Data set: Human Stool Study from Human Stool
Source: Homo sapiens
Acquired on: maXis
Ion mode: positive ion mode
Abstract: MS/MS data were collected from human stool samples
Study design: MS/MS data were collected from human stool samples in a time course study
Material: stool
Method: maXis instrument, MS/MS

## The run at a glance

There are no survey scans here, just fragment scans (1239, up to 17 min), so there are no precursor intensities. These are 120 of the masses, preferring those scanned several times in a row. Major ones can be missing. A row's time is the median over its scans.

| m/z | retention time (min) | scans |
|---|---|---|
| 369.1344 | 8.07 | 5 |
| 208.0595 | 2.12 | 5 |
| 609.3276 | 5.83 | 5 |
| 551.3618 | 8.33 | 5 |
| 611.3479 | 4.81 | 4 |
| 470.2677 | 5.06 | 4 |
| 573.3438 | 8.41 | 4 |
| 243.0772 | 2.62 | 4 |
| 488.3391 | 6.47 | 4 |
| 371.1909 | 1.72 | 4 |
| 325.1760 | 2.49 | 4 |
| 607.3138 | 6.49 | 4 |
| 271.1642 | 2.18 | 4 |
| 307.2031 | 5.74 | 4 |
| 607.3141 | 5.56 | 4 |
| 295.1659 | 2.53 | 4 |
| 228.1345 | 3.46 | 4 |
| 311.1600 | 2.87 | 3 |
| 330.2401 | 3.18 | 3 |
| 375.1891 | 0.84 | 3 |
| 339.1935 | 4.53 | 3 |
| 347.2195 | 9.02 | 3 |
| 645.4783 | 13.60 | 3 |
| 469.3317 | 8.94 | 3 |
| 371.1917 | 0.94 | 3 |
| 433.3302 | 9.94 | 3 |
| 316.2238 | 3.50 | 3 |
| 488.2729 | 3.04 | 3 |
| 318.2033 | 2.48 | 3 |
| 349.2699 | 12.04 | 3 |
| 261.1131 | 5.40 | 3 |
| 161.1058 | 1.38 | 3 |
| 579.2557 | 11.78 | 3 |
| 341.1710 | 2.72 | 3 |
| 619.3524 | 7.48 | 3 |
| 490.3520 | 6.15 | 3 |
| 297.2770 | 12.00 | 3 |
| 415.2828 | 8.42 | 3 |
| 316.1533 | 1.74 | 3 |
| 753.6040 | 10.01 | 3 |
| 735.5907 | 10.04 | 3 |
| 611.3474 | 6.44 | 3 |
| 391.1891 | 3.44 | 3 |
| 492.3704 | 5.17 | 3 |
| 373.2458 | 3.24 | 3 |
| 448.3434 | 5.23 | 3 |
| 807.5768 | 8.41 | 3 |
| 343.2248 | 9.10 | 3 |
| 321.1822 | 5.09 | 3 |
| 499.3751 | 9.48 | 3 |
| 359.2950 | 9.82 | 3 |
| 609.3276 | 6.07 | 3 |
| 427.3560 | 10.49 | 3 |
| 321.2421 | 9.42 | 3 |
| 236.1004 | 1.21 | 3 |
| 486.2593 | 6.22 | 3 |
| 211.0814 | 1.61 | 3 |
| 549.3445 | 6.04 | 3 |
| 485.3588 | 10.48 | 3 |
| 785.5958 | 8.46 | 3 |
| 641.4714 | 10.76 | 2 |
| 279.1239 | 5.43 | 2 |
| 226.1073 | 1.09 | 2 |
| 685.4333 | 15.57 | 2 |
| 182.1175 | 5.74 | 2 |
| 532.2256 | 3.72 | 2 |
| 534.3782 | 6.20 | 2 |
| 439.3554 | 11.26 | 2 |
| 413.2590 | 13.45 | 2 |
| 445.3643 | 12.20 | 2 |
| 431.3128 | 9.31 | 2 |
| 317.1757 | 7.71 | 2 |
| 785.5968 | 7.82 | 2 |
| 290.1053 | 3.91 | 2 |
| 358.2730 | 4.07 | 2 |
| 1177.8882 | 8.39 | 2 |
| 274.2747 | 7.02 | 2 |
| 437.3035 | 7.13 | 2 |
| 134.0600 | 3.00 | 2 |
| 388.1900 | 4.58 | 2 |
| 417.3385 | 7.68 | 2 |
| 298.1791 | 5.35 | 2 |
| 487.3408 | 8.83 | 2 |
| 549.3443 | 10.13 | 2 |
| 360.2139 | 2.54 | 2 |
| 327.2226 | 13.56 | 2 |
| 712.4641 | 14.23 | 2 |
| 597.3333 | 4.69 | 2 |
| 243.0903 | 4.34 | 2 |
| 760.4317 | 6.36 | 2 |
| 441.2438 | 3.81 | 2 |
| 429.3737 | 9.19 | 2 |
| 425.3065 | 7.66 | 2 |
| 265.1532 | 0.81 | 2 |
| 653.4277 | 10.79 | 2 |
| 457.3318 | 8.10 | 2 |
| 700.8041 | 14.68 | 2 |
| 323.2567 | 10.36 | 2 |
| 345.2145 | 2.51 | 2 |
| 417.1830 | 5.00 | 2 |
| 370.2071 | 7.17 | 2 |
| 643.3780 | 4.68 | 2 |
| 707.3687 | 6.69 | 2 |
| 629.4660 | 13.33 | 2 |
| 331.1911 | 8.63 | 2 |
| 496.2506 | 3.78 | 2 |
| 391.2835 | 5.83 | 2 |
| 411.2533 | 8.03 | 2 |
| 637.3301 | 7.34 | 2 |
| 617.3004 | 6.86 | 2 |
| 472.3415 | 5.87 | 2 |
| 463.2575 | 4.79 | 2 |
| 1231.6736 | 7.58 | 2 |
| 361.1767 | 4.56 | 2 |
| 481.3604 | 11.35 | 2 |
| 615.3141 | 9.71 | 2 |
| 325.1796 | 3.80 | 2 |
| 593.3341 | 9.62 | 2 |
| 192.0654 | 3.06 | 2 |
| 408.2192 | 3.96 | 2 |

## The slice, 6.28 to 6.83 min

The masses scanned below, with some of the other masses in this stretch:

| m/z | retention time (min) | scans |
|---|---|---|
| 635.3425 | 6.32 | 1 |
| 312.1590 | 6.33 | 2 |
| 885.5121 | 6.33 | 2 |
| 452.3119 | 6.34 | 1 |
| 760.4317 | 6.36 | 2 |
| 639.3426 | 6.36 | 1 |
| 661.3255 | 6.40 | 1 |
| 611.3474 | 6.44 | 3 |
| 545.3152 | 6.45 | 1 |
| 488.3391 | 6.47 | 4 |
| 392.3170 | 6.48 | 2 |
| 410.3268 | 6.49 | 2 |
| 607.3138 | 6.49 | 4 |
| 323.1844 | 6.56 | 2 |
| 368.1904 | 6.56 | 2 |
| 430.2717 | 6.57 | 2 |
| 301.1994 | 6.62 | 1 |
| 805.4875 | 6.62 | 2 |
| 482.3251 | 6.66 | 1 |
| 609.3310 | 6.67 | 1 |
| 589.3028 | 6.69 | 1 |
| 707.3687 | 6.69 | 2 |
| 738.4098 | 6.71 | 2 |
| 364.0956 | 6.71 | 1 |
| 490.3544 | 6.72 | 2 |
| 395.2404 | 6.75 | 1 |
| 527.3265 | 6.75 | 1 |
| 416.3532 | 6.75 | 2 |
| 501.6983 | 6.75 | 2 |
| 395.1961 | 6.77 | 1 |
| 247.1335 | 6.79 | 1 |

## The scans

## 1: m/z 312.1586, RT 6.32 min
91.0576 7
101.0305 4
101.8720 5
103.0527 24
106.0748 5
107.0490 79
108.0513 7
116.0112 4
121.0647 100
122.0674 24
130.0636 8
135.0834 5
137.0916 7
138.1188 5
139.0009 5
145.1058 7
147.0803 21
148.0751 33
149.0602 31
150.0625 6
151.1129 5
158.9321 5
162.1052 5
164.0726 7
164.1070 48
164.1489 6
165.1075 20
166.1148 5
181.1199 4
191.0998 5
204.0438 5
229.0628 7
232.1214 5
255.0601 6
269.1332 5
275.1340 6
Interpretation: Likely formula C19H21NO3 ([M+H]+, ion C19H22NO3+). This scan alone may not settle the call.
Annotated peaks:
103.0527 = C8H7+
107.0490 = C7H7O+
121.0647 = C8H9O+ loss of C11H13NO2
130.0636 = C9H8N+ loss of C10H14O3
147.0803 = C10H11O+ loss of C9H11NO2
148.0751 = C9H10NO+ loss of C10H12O2
149.0602 = C9H9O2+ loss of C10H13NO
151.1129 = C10H15O+ loss of C9H7NO2
164.1070 = C10H14NO+ loss of C9H8O2

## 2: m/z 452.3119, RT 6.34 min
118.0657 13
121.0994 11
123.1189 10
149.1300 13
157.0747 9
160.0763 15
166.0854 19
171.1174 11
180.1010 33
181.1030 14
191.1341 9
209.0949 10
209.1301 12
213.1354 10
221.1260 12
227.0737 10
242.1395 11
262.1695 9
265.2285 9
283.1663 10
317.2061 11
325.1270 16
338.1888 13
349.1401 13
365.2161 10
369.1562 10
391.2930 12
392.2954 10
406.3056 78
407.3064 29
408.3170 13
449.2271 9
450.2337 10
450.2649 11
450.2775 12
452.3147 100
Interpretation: Likely formula C24H41N3O5 ([M+H]+, ion C24H42N3O5+). This scan alone may not settle the call.
Annotated peaks:
118.0657 = C8H8N+
121.0994 = C9H13+
149.1300 = C6H17N2O2+
157.0747 = C10H9N2+
160.0763 = C10H10NO+
166.0854 = C9H12NO2+
171.1174 = C13H15+
180.1010 = C10H14NO2+
209.0949 = C15H13O+
242.1395 = C12H20NO4+
265.2285 = C16H29N2O+ loss of C8H13NO4
283.1663 = C14H23N2O4+ loss of C10H19NO
317.2061 = C15H29N2O5+ loss of C9H13N
391.2930 = C23H39N2O3+ loss of CH3NO2
406.3056 = C23H40N3O3+ loss of CH2O2
408.3170 = C23H42N3O3+ loss of CO2
452.3147 = C24H42N3O5+ precursor
Chance of each structure for C24H41N3O5 [M+H]+:
O=C(O)CCCCCCCCCCCCCCCCC(=O)NC(Cc1cnc[nH]1)C(=O)O (in silico) (13%)
not listed (87%)

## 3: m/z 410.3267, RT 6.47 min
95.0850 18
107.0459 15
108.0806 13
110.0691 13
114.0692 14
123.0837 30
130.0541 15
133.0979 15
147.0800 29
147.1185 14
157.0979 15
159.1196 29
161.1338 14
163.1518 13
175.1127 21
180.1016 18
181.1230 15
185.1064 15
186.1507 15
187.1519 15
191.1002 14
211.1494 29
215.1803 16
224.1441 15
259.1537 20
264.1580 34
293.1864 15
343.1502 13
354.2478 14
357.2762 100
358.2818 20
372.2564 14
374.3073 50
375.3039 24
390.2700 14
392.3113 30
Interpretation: Tentative composition C24H44NO4+.
Annotated peaks:
95.0850 = C7H11+
108.0806 = C7H10N+
147.0800 = C10H11O+
147.1185 = C11H15+
161.1338 = C12H17+
175.1127 = C12H15O+
180.1016 = C10H14NO2+
181.1230 = C11H17O2+
186.1507 = C10H20NO2+
211.1494 = C16H19+
215.1803 = C16H23+
224.1441 = C16H18N+
357.2762 = C24H37O2+ loss of 2 H2O + NH3
374.3073 = C24H40NO2+ loss of 2 H2O
392.3113 = C24H42NO3+ loss of H2O
Chance of each structure for C24H40O4 [M+NH4]+:
Hyodeoxycholic acid, CC(CCC(=O)O)C1CCC2C3CC(O)C4CC(O)CCC4(C)C3CCC12C (7%)
COC(=O)CC(C)C1CCC2C3C(O)CC4CC(O)CCC4(C)C3CCC12C (4%)
not listed (89%)

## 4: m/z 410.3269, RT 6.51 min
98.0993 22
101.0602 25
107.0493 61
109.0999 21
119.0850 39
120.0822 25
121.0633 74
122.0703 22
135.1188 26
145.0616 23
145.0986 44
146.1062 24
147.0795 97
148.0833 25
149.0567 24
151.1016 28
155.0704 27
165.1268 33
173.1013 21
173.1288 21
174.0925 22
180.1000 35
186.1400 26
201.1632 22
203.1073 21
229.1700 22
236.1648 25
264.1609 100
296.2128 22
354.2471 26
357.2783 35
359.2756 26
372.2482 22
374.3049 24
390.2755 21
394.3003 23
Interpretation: Tentative composition C24H44NO4+. This scan alone may not settle the call.
Annotated peaks:
101.0602 = C5H9O2+
107.0493 = C7H7O+
109.0999 = C8H13+
119.0850 = C9H11+
121.0633 = C8H9O+
147.0795 = C10H11O+
155.0704 = C8H11O3+
165.1268 = C11H17O+
174.0925 = C11H12NO+
180.1000 = C10H14NO2+
201.1632 = C15H21+
203.1073 = C13H15O2+
236.1648 = C14H22NO2+ loss of C10H22O2
357.2783 = C24H37O2+ loss of 2 H2O + NH3
374.3049 = C24H40NO2+ loss of 2 H2O

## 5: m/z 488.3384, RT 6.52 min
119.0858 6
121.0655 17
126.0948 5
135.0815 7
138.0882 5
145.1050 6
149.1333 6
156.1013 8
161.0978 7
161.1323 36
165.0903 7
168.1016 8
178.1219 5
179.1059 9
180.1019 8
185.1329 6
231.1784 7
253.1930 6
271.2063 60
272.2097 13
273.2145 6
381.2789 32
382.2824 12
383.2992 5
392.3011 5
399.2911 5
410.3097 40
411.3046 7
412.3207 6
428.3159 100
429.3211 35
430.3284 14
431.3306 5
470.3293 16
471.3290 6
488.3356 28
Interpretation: Likely formula C29H45NO5 ([M+H]+, ion C29H46NO5+).
Annotated peaks:
119.0858 = C9H11+
121.0655 = C8H9O+
135.0815 = C9H11O+
149.1333 = C11H17+
156.1013 = C8H14NO2+
161.0978 = C11H13O+
161.1323 = C12H17+
165.0903 = C10H13O2+
168.1016 = C9H14NO2+
178.1219 = C11H16NO+
179.1059 = C11H15O2+
180.1019 = C10H14NO2+
185.1329 = C14H17+
253.1930 = C19H25+
271.2063 = C19H27O+
381.2789 = C26H37O2+ loss of C3H9NO3
399.2911 = C26H39O3+ loss of C3H7NO2
410.3097 = C27H40NO2+ loss of C2H6O3
412.3207 = C27H42NO2+ loss of C2H4O3
428.3159 = C27H42NO3+ loss of C2H4O2
430.3284 = C27H44NO3+ loss of C2H2O2
470.3293 = C29H44NO4+ loss of H2O
488.3356 = C29H46NO5+ precursor

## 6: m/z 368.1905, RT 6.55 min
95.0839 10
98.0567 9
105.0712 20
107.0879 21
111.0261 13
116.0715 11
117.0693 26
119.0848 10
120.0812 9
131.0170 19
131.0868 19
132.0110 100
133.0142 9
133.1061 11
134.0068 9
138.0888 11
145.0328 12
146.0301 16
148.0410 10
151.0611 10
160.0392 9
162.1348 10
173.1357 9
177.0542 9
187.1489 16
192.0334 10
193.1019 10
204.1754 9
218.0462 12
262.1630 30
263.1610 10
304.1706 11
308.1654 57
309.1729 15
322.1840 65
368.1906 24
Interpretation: Likely formula C19H29NO4S ([M+H]+, ion C19H30NO4S+).
Annotated peaks:
95.0839 = C7H11+
111.0261 = C6H7S+
116.0715 = C5H10NO2+
117.0693 = C9H9+
119.0848 = C9H11+
120.0812 = C8H10N+
131.0170 = C5H7O2S+
131.0868 = C10H11+
132.0110 = C4H6NO2S+
133.1061 = C7H17S+
134.0068 = C7H4NS+
145.0328 = C6H9O2S+
160.0392 = C9H6NO2+
173.1357 = C10H21S+ loss of C9H9NO4
177.0542 = C10H9O3+ loss of C9H21NOS
187.1489 = C14H19+ loss of C5H11NO4S
192.0334 = C6H10NO4S+ loss of C13H20
193.1019 = C15H13+
218.0462 = C8H12NO4S+ loss of C11H18
262.1630 = C16H24NS+ loss of C3H6O4
263.1610 = C16H23O3+ loss of C3H7NOS
304.1706 = C18H26NOS+ loss of CH2O2 + H2O
308.1654 = C17H26NO2S+ loss of C2H4O2
322.1840 = C18H28NO2S+ loss of CH2O2
368.1906 = C19H30NO4S+ precursor

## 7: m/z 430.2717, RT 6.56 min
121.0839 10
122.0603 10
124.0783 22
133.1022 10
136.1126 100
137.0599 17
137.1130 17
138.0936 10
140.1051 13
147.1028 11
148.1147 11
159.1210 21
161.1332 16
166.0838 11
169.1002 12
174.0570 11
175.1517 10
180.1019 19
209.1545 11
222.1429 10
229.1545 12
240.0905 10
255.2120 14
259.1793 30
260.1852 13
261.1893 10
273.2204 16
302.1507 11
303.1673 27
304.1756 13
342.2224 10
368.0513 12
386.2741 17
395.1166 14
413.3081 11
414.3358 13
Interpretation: Tentative composition C24H41KNO3+. Another ion of the same compound would help confirm this.
Annotated peaks:
121.0839 = C5H13O3+
122.0603 = C7H8NO+
133.1022 = C10H13+
136.1126 = C9H14N+
137.0599 = C8H9O2+
140.1051 = C8H14NO+
147.1028 = C7H15O3+
161.1332 = C12H17+
180.1019 = C10H14NO2+
209.1545 = C13H21O2+
255.2120 = C19H27+
259.1793 = C16H28K+ loss of C8H13NO3
273.2204 = C19H29O+ loss of C5H12KNO2
302.1507 = C16H25KNO2+ loss of C8H16O
342.2224 = C20H33KNO+ loss of C4H8O2

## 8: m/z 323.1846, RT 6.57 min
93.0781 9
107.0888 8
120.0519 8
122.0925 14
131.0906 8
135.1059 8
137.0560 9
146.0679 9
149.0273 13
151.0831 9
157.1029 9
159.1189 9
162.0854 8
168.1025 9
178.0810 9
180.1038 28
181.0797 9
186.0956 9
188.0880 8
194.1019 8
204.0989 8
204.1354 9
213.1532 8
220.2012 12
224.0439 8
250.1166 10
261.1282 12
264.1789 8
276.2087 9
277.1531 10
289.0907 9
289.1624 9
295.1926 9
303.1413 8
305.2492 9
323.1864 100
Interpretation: Composition C16H28NaO5+; not identified further. Another ion of the same compound would help confirm this.

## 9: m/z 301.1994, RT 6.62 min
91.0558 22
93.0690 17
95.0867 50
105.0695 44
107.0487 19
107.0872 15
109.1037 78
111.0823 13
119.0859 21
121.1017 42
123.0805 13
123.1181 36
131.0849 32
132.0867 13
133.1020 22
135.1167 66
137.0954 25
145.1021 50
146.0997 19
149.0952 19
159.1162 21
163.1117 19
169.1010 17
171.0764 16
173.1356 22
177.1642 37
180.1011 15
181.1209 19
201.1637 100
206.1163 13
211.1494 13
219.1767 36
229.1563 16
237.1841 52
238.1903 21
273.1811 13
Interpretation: Likely formula C16H28O5 ([M+H]+, ion C16H29O5+).
Annotated peaks:
91.0558 = C7H7+
93.0690 = C7H9+
95.0867 = C7H11+
105.0695 = C8H9+
107.0487 = C7H7O+
107.0872 = C8H11+ loss of C8H18O5
119.0859 = C9H11+
121.1017 = C9H13+ loss of C7H16O5
123.0805 = C8H11O+ loss of C8H18O4
123.1181 = C9H15+ loss of C7H14O5
131.0849 = C10H11+
133.1020 = C10H13+
135.1167 = C10H15+ loss of C6H14O5
137.0954 = C9H13O+ loss of C7H16O4
145.1021 = C11H13+
149.0952 = C10H13O+
159.1162 = C12H15+
163.1117 = C11H15O+
169.1010 = C13H13+
177.1642 = C13H21+ loss of C3H8O5
181.1209 = C11H17O2+ loss of C5H12O3
201.1637 = C15H21+
211.1494 = C16H19+
219.1767 = C15H23O+
229.1563 = C16H21O+
237.1841 = C15H25O2+ loss of CH2O2 + H2O

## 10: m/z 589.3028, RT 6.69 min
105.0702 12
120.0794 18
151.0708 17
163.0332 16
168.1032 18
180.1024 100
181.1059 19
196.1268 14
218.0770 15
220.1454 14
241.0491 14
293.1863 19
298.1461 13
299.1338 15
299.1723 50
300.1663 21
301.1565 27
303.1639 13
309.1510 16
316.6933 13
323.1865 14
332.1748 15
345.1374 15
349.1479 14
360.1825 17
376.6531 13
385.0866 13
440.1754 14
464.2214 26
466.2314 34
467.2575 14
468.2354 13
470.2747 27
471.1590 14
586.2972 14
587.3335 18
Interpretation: Composition C33H41N4O6+; not identified further. Another ion of the same compound would help confirm this.
Annotated peaks:
105.0702 = C8H9+
120.0794 = C8H10N+
151.0708 = C4H11N2O4+
163.0332 = C4H7N2O5+
168.1032 = C9H14NO2+
180.1024 = C10H14NO2+
196.1268 = C6H18N3O4+
218.0770 = C7H12N3O5+
220.1454 = C12H18N3O+
299.1338 = C12H19N4O5+
303.1639 = C12H23N4O5+
332.1748 = C21H22N3O+
345.1374 = C20H17N4O2+
349.1479 = C16H21N4O5+
360.1825 = C20H26NO5+
466.2314 = C26H32N3O5+ loss of C7H9NO
468.2354 = C27H34NO6+ loss of C6H7N3
470.2747 = C30H36N3O2+ loss of C3H5NO4

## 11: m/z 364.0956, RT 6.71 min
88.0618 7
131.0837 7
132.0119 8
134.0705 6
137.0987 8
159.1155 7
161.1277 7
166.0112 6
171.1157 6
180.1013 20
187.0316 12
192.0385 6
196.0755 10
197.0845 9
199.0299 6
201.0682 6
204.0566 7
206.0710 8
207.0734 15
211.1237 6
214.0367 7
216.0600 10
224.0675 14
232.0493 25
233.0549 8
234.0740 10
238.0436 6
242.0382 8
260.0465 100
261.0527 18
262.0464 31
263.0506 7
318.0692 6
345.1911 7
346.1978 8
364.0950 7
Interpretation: Likely formula C18H18ClNO5 ([M+H]+, ion C18H19ClNO5+).
Annotated peaks:
131.0837 = C10H11+
159.1155 = C12H15+
171.1157 = C13H15+ loss of C5H4ClNO5
180.1013 = C10H14NO2+ loss of C8H5ClO3
187.0316 = C12H8Cl+ loss of C6H11NO5
199.0299 = C13H8Cl+ loss of C5H11NO5
204.0566 = C12H11ClN+ loss of C6H8O5
206.0710 = C12H13ClN+ loss of C6H6O5
234.0740 = C12H12NO4+ loss of C6H7ClO
238.0436 = C15H9ClN+
242.0382 = C14H9ClNO+ loss of C4H10O4
260.0465 = C14H11ClNO2+ loss of C4H8O3
262.0464 = C10H13ClNO5+ loss of C8H6
364.0950 = C18H19ClNO5+ precursor
Chance of each structure for C18H18ClNO5 [M+H]+:
CCOC(=O)c1c(-c2ccccc2Cl)cc(C)nc1COCC(=O)O (39%)
CCCOC(=O)OC1=C(C)NC2=C(C(=O)OC2)C1c1ccccc1Cl (6%)
CCCOC(=O)OC1=C(C)NC2=C(C(=O)OC2)C1c1cccc(Cl)c1 (4%)
not listed (51%)

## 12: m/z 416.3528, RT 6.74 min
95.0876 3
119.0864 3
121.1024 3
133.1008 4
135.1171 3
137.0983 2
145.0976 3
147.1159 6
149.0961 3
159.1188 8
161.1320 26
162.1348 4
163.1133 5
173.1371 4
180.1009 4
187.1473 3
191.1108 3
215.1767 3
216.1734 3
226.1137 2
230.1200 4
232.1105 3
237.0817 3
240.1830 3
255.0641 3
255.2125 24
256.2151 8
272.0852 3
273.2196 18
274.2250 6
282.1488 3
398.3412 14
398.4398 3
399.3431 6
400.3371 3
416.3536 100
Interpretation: [M+H]+ of C27H45NO2; probably Tomatidine, CC1CCC2(NC1)OC1CC3C4CCC5CC(O)CCC5(C)C4CCC3(C)C1C2C or a near isomer. Likely class: Steroids and steroid derivatives.
Annotated peaks:
119.0864 = C9H11+
121.1024 = C9H13+
133.1008 = C10H13+
135.1171 = C10H15+
147.1159 = C11H15+
149.0961 = C10H13O+
161.1320 = C12H17+
163.1133 = C11H15O+
180.1009 = C10H14NO2+
187.1473 = C14H19+
215.1767 = C16H23+
216.1734 = C15H22N+
255.2125 = C19H27+ loss of C8H19NO2
273.2196 = C19H29O+ loss of C8H17NO
398.3412 = C27H44NO+ loss of H2O
416.3536 = C27H46NO2+ precursor
Chance of each structure for C27H45NO2 [M+H]+:
Tomatidine, CC1CCC2(NC1)OC1CC3C4CCC5CC(O)CCC5(C)C4CCC3(C)C1C2C (50%)
COC1CCC2C(CCC3C2CCC2(C)C3CC3OC4(CCC(C)CN4)C(C)C32)C1 (8%)
CC1=C(CCC(C)CN)OC2CC3C4CCC5CC(O)CCC5(C)C4CCC3(C)C12 (5%)
CC1CCC2(NC1)OC1CC3C4CCC5CCCCC5(C)C4CCC3(C)C1(O)C2C (in silico) (3%)
not listed (34%)

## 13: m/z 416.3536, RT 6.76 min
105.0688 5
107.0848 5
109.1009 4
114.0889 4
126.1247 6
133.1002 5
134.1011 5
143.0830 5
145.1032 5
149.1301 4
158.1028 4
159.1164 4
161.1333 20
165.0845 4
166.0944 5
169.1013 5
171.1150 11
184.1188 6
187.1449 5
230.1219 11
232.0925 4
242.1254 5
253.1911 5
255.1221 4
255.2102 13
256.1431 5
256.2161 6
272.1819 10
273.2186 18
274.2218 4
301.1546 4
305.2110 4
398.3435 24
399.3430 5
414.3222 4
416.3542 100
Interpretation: [M+H]+ of C27H45NO2; best candidate, uncertain: Tomatidine, CC1CCC2(NC1)OC1CC3C4CCC5CC(O)CCC5(C)C4CCC3(C)C1C2C.

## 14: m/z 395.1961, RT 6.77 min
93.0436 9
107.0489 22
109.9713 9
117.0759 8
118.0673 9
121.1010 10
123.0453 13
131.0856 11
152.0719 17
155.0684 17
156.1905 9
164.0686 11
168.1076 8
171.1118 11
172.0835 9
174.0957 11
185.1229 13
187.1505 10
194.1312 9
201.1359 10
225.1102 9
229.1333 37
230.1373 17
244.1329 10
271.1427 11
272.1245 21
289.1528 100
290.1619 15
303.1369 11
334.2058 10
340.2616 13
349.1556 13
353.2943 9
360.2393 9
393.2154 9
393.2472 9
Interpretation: Likely formula C23H26N2O4 ([M+H]+, ion C23H27N2O4+). This scan alone may not settle the call.
Annotated peaks:
93.0436 = C5H5N2+
107.0489 = C7H7O+
121.1010 = C9H13+
123.0453 = C7H7O2+
131.0856 = C10H11+
152.0719 = C8H10NO2+
155.0684 = C8H11O3+
164.0686 = C9H10NO2+
171.1118 = C8H15N2O2+
225.1102 = C12H17O4+ loss of C11H10N2
229.1333 = C14H17N2O+ loss of C9H10O3
244.1329 = C15H18NO2+ loss of C8H9NO2
271.1427 = C16H19N2O2+ loss of C7H8O2
289.1528 = C16H21N2O3+ loss of C7H6O
349.1556 = C21H21N2O3+ loss of C2H6O

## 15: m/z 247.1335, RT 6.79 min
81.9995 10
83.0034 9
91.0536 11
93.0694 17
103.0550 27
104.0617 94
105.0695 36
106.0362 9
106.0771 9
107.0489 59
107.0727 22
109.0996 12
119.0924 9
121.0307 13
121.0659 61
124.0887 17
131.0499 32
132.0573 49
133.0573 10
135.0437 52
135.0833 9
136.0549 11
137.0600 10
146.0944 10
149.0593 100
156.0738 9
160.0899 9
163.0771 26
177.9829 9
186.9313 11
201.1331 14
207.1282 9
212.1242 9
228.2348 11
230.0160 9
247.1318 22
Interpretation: Composition C15H19O3+; not identified further.
Annotated peaks:
91.0536 = C7H7+ loss of C8H12O3
93.0694 = C7H9+ loss of C8H10O3
103.0550 = C8H7+ loss of C7H12O3
105.0695 = C8H9+ loss of C7H10O3
107.0489 = C7H7O+ loss of C8H12O2
109.0996 = C8H13+ loss of C7H6O3
121.0659 = C8H9O+ loss of C7H10O2
131.0499 = C9H7O+ loss of C6H12O2
135.0437 = C8H7O2+ loss of C7H12O
137.0600 = C8H9O2+ loss of C7H10O
149.0593 = C9H9O2+ loss of C6H10O
163.0771 = C10H11O2+ loss of C5H8O
247.1318 = C15H19O3+ precursor

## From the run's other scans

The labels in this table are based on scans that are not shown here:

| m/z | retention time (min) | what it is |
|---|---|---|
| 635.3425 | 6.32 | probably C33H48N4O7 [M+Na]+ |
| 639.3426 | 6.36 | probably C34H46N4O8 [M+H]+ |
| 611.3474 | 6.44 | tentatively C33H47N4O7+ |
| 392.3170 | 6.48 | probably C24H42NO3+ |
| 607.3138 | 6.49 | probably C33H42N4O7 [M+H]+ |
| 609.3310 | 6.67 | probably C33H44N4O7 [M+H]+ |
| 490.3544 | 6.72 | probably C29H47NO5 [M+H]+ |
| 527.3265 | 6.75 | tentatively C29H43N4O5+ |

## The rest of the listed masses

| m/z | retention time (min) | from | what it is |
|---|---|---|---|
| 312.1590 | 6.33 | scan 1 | probably C19H21NO3 [M+H]+ |
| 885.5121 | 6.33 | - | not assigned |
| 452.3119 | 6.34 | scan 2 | probably C24H41N3O5 [M+H]+ |
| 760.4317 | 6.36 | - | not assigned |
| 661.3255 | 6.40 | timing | probably [M+Na]+ of the molecule that gives 639.3426 (C34H46N4O8) |
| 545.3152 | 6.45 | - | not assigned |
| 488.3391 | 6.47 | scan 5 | probably C29H45NO5 [M+H]+ |
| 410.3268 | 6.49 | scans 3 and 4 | tentatively C24H44NO4+ |
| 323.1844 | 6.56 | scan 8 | probably C16H28NaO5+ |
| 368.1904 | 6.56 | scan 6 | probably C19H29NO4S [M+H]+ |
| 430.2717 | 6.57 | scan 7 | tentatively C24H41KNO3+ |
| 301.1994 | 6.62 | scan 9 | probably C16H28O5 [M+H]+ |
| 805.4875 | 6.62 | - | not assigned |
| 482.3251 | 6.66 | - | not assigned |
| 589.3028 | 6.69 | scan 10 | probably C33H41N4O6+ |
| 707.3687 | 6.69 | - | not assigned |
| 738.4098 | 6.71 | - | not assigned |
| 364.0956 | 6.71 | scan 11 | probably C18H18ClNO5 [M+H]+ |
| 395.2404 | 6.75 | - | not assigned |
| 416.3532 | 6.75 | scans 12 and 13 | likely Tomatidine or an isomer, C27H45NO2 [M+H]+ |
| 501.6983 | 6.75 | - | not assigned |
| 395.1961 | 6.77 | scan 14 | probably C23H26N2O4 [M+H]+ |
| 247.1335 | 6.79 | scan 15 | C15H19O3+ |

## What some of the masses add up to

- At 6.36 min, 2 masses probably come from one molecule, C34H46N4O8: 639.3426 [M+H]+ and 661.3255 [M+Na]+.